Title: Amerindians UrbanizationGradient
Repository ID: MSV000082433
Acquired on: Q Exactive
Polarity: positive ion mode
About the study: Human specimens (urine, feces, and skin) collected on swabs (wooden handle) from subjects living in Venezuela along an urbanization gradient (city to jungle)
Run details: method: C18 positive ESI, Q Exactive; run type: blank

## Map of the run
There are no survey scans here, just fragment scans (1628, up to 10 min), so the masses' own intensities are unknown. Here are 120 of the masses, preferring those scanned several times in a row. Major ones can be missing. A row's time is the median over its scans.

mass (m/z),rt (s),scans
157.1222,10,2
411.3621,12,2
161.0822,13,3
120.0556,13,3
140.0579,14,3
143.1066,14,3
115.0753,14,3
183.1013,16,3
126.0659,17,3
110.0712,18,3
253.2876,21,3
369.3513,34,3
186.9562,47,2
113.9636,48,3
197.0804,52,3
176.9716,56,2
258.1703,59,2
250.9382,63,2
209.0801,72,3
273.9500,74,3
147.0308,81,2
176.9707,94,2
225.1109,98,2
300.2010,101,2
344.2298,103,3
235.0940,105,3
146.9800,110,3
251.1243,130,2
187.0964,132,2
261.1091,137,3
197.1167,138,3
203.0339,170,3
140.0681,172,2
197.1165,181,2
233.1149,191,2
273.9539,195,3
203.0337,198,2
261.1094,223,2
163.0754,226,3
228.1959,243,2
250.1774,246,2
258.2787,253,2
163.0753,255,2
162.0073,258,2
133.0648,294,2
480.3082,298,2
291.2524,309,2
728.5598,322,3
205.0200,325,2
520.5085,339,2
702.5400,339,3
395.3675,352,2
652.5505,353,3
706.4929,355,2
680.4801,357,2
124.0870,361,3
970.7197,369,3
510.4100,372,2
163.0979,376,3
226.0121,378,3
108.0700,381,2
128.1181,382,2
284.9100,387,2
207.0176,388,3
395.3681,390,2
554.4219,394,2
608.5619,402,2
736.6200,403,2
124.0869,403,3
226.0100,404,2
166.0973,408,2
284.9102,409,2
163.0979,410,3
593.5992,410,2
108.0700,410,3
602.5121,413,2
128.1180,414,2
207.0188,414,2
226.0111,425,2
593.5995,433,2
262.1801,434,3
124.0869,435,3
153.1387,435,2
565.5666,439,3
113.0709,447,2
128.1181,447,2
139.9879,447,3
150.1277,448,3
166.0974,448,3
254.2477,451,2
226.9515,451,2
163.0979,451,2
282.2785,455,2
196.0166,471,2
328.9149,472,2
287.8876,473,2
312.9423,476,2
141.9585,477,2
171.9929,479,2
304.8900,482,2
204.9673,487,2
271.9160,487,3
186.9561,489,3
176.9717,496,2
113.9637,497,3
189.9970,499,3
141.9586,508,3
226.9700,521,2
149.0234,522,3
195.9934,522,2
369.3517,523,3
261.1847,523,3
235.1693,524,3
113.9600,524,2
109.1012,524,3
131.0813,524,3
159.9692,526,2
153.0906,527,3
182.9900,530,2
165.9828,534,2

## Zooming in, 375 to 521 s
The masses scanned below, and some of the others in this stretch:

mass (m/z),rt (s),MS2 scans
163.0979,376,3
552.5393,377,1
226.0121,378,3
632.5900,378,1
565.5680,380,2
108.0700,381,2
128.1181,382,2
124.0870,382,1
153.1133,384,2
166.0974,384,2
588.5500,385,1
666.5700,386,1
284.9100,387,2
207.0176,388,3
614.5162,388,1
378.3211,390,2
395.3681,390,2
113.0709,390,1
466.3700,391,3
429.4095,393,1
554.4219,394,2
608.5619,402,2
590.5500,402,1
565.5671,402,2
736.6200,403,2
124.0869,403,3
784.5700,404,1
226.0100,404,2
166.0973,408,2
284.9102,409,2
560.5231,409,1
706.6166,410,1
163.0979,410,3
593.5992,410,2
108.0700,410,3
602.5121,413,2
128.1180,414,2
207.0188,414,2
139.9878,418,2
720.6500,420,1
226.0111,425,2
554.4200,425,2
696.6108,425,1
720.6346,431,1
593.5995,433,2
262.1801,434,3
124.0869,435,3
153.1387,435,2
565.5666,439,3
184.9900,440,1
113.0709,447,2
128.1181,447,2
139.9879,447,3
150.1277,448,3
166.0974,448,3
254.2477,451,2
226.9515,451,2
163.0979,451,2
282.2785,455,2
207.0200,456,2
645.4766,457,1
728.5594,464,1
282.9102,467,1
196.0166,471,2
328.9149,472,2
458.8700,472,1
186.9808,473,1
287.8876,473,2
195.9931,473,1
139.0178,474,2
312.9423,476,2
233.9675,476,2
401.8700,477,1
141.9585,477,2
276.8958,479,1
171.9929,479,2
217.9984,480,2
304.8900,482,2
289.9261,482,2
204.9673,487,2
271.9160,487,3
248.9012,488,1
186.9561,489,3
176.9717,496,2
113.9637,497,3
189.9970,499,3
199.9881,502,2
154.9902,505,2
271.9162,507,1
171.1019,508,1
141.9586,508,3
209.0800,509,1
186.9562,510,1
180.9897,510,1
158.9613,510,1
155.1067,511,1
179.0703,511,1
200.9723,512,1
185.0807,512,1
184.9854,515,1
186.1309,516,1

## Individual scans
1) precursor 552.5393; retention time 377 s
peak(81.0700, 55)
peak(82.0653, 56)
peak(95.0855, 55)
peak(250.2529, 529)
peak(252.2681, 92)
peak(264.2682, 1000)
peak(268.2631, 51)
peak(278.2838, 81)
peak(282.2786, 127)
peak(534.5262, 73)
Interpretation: Fragments with one fitting formula: 95.0855 C7H11+, 82.0653 C5H8N+, 81.0700 C6H9+.

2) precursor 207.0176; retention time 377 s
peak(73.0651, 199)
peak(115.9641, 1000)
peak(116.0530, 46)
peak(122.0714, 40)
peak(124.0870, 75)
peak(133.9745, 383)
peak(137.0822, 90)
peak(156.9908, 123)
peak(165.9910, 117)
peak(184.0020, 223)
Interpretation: Reads as inorganic or metal-containing ion.

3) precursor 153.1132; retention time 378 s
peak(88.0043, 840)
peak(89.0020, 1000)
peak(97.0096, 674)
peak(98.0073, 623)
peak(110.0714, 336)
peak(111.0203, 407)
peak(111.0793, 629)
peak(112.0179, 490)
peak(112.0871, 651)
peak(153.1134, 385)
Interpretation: Best ion formula, uncertain: C7H13N4+. Much of the strong signal is not assigned to this ion.

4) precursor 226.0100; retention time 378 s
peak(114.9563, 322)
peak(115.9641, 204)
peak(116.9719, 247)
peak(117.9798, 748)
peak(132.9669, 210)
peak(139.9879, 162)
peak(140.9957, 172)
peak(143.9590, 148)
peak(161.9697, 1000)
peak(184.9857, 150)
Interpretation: Reads as inorganic or metal-containing ion.

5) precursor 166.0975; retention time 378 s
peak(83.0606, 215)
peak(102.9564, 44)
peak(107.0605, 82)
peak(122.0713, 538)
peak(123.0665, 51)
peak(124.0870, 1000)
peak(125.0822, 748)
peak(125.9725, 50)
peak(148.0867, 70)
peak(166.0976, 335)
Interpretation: Ion C8H12N3O+, likely [M+H]+ of C8H11N3O; structure open.
Peak formulas, by exact mass: m/z 83.0606 C4H7N2+ (loss of C4H5NO); m/z 107.0605 C6H7N2+ (loss of C2H5NO); m/z 122.0713 C6H8N3+ (loss of C2H4O); m/z 124.0870 C6H10N3+ (loss of C2H2O); m/z 148.0867 C8H10N3+ (loss of H2O); m/z 166.0976 C8H12N3O+ (precursor)
Ranked candidates for C8H11N3O [M+H]+: N-[(2-methylpyrimidin-4-yl)methyl]acetamide, CC(=O)NCc1ccnc(C)n1, p=0.05; CC(=O)Cc1cnc(C)nc1N (in silico), p=0.05; Cc1ncc(CCC=O)c(N)n1 (in silico), p=0.03; none of these, p=0.87

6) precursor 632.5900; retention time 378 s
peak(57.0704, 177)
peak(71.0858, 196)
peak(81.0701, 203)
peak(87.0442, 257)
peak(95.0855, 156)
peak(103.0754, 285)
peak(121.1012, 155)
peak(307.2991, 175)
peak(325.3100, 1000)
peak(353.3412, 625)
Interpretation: Fragments with one fitting formula: 121.1012 C9H13+, 103.0754 C5H11O2+, 95.0855 C7H11+, 87.0442 C4H7O2+, 81.0701 C6H9+, 71.0858 C5H11+, 57.0704 C4H9+.

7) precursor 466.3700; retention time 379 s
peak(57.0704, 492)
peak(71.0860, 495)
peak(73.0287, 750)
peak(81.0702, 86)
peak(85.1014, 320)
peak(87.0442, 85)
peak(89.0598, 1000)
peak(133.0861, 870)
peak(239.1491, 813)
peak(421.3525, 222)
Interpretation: Fragments with one fitting formula: 133.0861 C6H13O3+, 89.0598 C4H9O2+, 87.0442 C4H7O2+, 85.1014 C6H13+, 81.0702 C6H9+, 73.0287 C3H5O2+, 71.0860 C5H11+, 57.0704 C4H9+.

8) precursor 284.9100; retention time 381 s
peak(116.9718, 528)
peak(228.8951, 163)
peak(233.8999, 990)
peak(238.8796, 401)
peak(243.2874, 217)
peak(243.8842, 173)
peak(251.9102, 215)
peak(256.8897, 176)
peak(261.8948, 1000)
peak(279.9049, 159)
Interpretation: Reads as inorganic or metal-containing ion.

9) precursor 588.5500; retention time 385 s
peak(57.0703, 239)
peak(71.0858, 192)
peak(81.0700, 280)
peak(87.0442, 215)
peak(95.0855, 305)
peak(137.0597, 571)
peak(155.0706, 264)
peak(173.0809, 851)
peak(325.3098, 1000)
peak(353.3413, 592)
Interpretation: Fragments with one fitting formula: 155.0706 C8H11O3+, 95.0855 C7H11+, 87.0442 C4H7O2+, 81.0700 C6H9+, 71.0858 C5H11+, 57.0703 C4H9+.

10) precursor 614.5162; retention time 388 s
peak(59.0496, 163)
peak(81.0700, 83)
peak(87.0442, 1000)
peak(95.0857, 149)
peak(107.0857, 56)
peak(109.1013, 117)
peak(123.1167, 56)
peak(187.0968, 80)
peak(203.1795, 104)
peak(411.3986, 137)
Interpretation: Best ion formula, uncertain: C39H68NO4+.
Peak formulas, by exact mass: m/z 59.0496 C3H7O+; m/z 81.0700 C6H9+; m/z 87.0442 C4H7O2+; m/z 95.0857 C7H11+; m/z 107.0857 C8H11+; m/z 109.1013 C8H13+; m/z 123.1167 C9H15+; m/z 187.0968 C9H15O4+; m/z 203.1795 C15H23+; m/z 411.3986 C30H51+

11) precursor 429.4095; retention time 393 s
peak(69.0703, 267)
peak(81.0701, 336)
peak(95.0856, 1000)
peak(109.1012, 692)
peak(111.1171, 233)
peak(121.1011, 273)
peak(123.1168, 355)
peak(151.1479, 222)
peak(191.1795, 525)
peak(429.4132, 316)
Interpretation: Ion C30H53O+, likely [M+H]+ of C30H52O; structure open.
Peak formulas, by exact mass: m/z 69.0703 C5H9+; m/z 81.0701 C6H9+; m/z 95.0856 C7H11+; m/z 109.1012 C8H13+; m/z 111.1171 C8H15+; m/z 121.1011 C9H13+; m/z 123.1168 C9H15+; m/z 151.1479 C11H19+; m/z 191.1795 C14H23+; m/z 429.4132 C30H53O+ (precursor)

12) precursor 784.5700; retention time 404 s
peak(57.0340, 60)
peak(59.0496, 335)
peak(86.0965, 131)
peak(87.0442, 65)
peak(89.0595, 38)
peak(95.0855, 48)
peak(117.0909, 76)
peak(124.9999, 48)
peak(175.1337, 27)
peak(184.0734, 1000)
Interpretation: Fragments with one fitting formula: 87.0442 C4H7O2+, 86.0965 C5H12N+, 59.0496 C3H7O+, 57.0340 C3H5O+. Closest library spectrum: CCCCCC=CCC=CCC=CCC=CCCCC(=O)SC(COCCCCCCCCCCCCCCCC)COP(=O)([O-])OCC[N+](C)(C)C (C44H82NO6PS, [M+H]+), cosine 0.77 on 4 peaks; too weak to name it.

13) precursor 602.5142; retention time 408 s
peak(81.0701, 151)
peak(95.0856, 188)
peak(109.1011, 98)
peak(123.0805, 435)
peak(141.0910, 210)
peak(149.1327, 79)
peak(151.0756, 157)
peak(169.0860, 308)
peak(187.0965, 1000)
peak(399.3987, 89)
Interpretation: Ion C38H68NO4+, likely [M+NH4]+ of C38H64O4; structure open.
Peak formulas, by exact mass: m/z 81.0701 C6H9+; m/z 95.0856 C7H11+; m/z 109.1011 C8H13+; m/z 123.0805 C8H11O+; m/z 141.0910 C8H13O2+; m/z 149.1327 C11H17+; m/z 151.0756 C9H11O2+; m/z 169.0860 C9H13O3+; m/z 187.0965 C9H15O4+; m/z 399.3987 C29H51+

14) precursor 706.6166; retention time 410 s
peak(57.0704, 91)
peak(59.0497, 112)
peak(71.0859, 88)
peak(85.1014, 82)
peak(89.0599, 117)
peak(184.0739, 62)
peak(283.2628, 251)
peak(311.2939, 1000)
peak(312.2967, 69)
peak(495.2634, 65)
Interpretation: [M+NH4]+ of C40H80O8; a weak lead is CCCCCCCCCCCCCCCC(=O)OCCOCCOCCOCCOCCOCCOCCCCCCCCCCCC or something close to it. This scan alone may not settle the call.
Peak formulas, by exact mass: m/z 57.0704 C4H9+; m/z 59.0497 C3H7O+; m/z 71.0859 C5H11+; m/z 85.1014 C6H13+; m/z 283.2628 C18H35O2+; m/z 311.2939 C20H39O2+

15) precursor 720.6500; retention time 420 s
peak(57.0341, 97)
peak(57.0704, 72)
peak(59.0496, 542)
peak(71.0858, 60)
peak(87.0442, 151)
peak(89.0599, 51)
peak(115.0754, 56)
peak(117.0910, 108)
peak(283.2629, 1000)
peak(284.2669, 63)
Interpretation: Best ion formula, uncertain: C45H86NO5+.
Peak formulas, by exact mass: m/z 57.0341 C3H5O+; m/z 57.0704 C4H9+; m/z 59.0496 C3H7O+; m/z 71.0858 C5H11+; m/z 87.0442 C4H7O2+; m/z 115.0754 C6H11O2+; m/z 117.0910 C6H13O2+; m/z 283.2629 C18H35O2+

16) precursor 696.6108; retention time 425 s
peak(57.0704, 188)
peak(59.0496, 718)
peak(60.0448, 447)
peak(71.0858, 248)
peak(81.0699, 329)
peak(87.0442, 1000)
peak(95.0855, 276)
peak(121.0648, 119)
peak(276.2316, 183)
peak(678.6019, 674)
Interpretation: Best ion formula, uncertain: C42H82NO6+.
Peak formulas, by exact mass: m/z 57.0704 C4H9+; m/z 59.0496 C3H7O+; m/z 60.0448 C2H6NO+; m/z 71.0858 C5H11+; m/z 81.0699 C6H9+; m/z 87.0442 C4H7O2+; m/z 95.0855 C7H11+; m/z 121.0648 C8H9O+; m/z 276.2316 C18H30NO+; m/z 678.6019 C42H80NO5+ (loss of H2O)

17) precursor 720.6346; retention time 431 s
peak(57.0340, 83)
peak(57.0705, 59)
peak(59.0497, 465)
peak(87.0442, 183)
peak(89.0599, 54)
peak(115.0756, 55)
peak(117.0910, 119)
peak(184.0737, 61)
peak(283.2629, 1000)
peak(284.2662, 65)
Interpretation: Ranked ion formulas (unconfirmed): C41H86NO8+, score 0.87. Under C41H86NO8+: fragment formulas: 283.2629 C18H35O2+, 117.0910 C6H13O2+, 115.0756 C6H11O2+, 87.0442 C4H7O2+, 59.0497 C3H7O+, 57.0705 C4H9+, 57.0340 C3H5O+.

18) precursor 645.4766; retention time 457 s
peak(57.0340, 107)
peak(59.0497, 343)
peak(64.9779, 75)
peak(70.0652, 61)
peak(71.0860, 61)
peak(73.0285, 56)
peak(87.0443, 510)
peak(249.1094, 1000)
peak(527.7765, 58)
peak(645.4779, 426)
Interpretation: Fragments with one fitting formula: 87.0443 C4H7O2+, 73.0285 C3H5O2+, 71.0860 C5H11+, 70.0652 C4H8N+, 59.0497 C3H7O+, 57.0340 C3H5O+.

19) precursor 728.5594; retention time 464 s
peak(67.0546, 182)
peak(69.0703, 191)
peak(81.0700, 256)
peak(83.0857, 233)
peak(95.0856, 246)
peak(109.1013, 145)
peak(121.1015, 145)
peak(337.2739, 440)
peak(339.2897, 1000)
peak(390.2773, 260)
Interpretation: Ion C41H79NO7P+, likely [M+H]+ of C41H78NO7P; structure open. Class: Glycerophospholipids.
Peak formulas, by exact mass: m/z 67.0546 C5H7+; m/z 69.0703 C5H9+; m/z 81.0700 C6H9+; m/z 83.0857 C6H11+; m/z 95.0856 C7H11+; m/z 109.1013 C8H13+; m/z 121.1015 C9H13+; m/z 337.2739 C21H37O3+; m/z 339.2897 C21H39O3+; m/z 390.2773 C20H41NO4P+

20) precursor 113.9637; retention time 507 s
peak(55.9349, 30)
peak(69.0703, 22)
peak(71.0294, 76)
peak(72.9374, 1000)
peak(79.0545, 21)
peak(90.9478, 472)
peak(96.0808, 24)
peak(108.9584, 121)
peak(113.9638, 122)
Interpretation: Probably not a sample metabolite as such: iron adduct ion, FeC2H4NO+.

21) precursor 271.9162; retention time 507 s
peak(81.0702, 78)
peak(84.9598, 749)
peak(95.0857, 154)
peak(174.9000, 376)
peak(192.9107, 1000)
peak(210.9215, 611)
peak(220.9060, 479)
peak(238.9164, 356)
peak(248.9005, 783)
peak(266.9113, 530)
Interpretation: Reads as inorganic or metal-containing ion.

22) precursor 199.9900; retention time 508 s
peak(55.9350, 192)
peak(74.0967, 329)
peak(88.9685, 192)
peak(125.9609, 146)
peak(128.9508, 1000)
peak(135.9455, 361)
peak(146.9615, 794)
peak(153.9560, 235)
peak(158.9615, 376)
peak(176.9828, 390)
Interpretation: Reads as inorganic or metal-containing ion.

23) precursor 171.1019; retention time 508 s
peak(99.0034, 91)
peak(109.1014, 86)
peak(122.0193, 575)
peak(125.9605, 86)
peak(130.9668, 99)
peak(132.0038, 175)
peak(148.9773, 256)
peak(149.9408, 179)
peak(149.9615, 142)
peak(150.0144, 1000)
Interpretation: Composition C9H15O3+; not identified further. This scan alone may not settle the call. Much of the strong signal is not assigned to this ion.

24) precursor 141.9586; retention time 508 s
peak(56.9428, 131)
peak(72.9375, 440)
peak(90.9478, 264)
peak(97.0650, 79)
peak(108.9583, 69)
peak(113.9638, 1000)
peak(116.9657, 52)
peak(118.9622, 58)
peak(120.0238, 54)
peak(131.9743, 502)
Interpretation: Reads as inorganic or metal-containing ion.

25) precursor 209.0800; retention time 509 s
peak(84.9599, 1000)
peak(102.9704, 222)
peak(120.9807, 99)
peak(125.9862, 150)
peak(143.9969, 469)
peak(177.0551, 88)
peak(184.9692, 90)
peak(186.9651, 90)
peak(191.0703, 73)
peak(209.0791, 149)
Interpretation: Composition C11H13O4+; not identified further. This scan alone may not settle the call. Much of the strong signal is not assigned to this ion.

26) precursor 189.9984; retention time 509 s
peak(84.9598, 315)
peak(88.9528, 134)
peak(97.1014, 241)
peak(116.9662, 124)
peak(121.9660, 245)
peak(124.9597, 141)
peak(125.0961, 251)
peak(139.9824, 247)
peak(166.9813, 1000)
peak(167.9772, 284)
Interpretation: Reads as inorganic or metal-containing ion.

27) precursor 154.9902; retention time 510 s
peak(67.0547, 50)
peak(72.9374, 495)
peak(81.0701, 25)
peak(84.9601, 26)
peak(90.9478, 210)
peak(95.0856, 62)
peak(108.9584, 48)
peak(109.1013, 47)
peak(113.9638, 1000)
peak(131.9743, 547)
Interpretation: Reads as inorganic or metal-containing ion.

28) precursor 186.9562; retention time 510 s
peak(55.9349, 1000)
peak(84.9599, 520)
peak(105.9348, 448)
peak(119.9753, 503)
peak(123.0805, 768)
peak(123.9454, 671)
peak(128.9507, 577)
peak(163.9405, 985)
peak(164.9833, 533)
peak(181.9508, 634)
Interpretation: Reads as inorganic or metal-containing ion.

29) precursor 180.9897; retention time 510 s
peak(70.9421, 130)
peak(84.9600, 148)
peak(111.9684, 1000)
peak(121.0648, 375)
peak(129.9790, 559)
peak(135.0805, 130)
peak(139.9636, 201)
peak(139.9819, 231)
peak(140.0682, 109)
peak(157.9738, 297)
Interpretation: Probably not a sample metabolite as such: calcium adduct ion, CaC3H6N2O3Na+.

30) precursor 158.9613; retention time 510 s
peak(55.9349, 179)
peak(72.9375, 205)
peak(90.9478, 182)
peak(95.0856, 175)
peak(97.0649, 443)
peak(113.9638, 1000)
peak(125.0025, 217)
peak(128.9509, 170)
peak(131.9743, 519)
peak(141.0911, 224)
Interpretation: Reads as salt cluster ion.

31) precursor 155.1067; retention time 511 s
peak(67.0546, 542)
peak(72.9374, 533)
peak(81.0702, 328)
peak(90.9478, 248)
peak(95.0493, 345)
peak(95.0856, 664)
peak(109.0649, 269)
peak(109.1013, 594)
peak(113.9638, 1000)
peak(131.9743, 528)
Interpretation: Composition C9H15O2+; not identified further.
Peak formulas, by exact mass: m/z 67.0546 C5H7+ (loss of C4H8O2); m/z 81.0702 C6H9+ (loss of C3H6O2); m/z 95.0493 C6H7O+ (loss of C3H8O); m/z 95.0856 C7H11+ (loss of C2H4O2); m/z 109.0649 C7H9O+ (loss of C2H6O); m/z 109.1013 C8H13+ (loss of CH2O2)
Ranked candidates: 5-pentyl-3H-furan-2-one, CCCCCC1=CCC(=O)O1 as [M+H]+, p=0.05; 4-oxononanoic acid, CCCCCC(=O)CCC(=O)O as [M+H-H2O]+, p=0.05; none of these, p=0.90

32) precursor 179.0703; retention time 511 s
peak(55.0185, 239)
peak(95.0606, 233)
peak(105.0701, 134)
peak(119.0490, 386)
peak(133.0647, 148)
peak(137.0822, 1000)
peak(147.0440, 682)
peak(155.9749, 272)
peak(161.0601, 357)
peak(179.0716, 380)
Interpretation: Composition C10H11O3+; not identified further.
Peak formulas, by exact mass: m/z 55.0185 C3H3O+; m/z 105.0701 C8H9+ (loss of C2H2O3); m/z 119.0490 C8H7O+ (loss of C2H4O2); m/z 133.0647 C9H9O+ (loss of CH2O2); m/z 147.0440 C9H7O2+ (loss of CH4O); m/z 161.0601 C10H9O2+ (loss of H2O); m/z 179.0716 C10H11O3+ (precursor)

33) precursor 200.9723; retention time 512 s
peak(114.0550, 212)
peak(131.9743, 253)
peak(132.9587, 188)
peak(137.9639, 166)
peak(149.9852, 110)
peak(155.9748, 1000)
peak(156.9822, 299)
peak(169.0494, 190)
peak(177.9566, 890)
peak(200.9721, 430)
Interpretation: Precursor loses CO2 to 156.9822.

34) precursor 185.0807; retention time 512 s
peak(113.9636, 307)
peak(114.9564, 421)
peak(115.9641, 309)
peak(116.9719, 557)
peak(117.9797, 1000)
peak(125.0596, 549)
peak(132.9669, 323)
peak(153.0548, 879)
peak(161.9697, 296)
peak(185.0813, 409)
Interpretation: Ion C9H13O4+, likely [M+H]+ of C9H12O4; structure open. Much of the strong signal is not assigned to this ion.

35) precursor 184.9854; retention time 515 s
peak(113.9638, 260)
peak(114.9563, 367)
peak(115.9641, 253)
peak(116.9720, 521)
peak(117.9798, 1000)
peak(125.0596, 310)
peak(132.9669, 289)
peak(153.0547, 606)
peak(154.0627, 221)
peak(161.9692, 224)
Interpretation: Reads as inorganic or metal-containing ion. This scan alone may not settle the call.

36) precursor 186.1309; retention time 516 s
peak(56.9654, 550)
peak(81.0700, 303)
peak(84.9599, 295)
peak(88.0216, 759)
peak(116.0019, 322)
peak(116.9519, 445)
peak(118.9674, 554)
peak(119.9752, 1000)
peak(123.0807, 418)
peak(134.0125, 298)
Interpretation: Fragments with one fitting formula: 81.0700 C6H9+.

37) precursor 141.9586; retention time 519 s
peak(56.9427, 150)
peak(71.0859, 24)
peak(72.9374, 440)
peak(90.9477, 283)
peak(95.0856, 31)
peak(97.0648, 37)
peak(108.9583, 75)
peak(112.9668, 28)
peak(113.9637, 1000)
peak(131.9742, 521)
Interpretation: Reads as inorganic or metal-containing ion.

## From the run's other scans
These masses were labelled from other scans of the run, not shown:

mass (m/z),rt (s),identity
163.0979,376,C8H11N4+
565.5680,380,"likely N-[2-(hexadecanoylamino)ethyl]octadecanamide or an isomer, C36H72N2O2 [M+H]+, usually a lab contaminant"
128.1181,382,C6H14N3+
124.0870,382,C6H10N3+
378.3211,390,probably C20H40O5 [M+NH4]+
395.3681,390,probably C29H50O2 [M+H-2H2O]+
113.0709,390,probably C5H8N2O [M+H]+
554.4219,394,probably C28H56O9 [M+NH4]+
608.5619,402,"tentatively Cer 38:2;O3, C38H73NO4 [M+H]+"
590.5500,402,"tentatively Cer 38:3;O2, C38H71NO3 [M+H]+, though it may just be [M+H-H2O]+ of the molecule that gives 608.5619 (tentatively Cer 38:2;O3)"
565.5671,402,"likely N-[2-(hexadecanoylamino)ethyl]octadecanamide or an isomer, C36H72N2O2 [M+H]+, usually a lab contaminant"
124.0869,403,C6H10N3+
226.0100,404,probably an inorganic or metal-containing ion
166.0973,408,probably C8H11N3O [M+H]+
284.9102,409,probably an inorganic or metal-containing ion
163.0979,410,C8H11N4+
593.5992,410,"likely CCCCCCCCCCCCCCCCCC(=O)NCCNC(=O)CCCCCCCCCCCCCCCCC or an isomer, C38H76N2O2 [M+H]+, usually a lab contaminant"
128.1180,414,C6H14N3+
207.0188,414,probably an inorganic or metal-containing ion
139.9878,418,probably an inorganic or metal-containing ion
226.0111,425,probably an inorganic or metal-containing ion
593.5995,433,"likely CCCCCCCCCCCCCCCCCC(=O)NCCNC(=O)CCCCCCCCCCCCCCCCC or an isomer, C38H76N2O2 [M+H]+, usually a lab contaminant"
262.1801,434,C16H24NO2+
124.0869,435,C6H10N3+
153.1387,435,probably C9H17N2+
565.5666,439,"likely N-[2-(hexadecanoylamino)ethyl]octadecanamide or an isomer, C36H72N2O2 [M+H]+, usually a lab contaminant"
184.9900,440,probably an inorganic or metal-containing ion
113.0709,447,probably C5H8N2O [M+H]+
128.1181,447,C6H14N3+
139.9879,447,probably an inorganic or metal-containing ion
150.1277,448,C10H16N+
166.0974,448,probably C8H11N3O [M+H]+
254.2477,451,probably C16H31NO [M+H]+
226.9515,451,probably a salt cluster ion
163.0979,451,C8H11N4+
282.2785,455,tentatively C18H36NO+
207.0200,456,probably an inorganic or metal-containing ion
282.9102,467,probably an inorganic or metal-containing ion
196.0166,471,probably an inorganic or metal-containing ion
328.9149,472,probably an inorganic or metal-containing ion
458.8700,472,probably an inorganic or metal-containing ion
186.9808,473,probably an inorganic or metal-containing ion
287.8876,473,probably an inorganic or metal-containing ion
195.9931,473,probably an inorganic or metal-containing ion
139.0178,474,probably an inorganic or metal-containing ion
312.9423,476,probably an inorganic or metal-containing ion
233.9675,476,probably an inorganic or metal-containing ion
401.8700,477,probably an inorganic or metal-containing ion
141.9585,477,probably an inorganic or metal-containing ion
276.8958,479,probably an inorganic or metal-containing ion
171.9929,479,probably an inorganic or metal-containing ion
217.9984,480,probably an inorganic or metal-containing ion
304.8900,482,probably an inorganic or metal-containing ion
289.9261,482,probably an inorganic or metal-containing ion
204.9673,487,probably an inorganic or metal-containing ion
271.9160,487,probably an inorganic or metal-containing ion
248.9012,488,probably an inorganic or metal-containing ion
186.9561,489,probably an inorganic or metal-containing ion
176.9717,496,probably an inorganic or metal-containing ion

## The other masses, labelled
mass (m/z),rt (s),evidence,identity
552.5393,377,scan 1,unlabelled
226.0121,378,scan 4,probably an inorganic or metal-containing ion
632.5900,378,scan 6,unlabelled
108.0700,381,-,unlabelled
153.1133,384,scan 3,tentatively C7H13N4+ (the spectrum may be mixed)
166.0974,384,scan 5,probably C8H11N3O [M+H]+
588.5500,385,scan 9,unlabelled
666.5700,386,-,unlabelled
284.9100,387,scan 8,probably an inorganic or metal-containing ion
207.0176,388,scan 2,probably an inorganic or metal-containing ion
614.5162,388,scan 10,tentatively C39H68NO4+
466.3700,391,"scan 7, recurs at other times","unlabelled (perhaps background, or a peak's tail)"
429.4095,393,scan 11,probably C30H52O [M+H]+
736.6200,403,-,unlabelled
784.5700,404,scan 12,unlabelled
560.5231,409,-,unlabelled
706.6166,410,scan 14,"tentatively CCCCCCCCCCCCCCCC(=O)OCCOCCOCCOCCOCCOCCOCCCCCCCCCCCC or an isomer, C40H80O8 [M+NH4]+, usually a lab contaminant"
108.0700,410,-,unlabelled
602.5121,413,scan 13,probably C38H64O4 [M+NH4]+
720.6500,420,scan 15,tentatively C45H86NO5+
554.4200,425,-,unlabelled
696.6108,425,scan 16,tentatively C42H82NO6+
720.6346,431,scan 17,unlabelled
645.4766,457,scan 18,unlabelled
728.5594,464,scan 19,probably C41H78NO7P [M+H]+
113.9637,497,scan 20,probably an iron adduct ion
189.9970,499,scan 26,probably an inorganic or metal-containing ion
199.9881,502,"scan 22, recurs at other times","probably an inorganic or metal-containing ion (perhaps background, or a peak's tail)"
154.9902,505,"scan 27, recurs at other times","probably an inorganic or metal-containing ion (perhaps background, or a peak's tail)"
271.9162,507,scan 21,probably an inorganic or metal-containing ion
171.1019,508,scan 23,probably C9H15O3+ (the spectrum may be mixed)
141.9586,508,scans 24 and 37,probably an inorganic or metal-containing ion
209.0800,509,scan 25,probably C11H13O4+ (the spectrum may be mixed)
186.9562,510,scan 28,probably an inorganic or metal-containing ion
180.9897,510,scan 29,probably a calcium adduct ion
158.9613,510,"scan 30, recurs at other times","probably a salt cluster ion (perhaps background, or a peak's tail)"
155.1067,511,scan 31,C9H15O2+
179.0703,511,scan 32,C10H11O3+
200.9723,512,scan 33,unlabelled
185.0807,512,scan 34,probably C9H12O4 [M+H]+ (the spectrum may be mixed)
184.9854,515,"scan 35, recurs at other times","probably an inorganic or metal-containing ion (perhaps background, or a peak's tail)"
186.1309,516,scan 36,unlabelled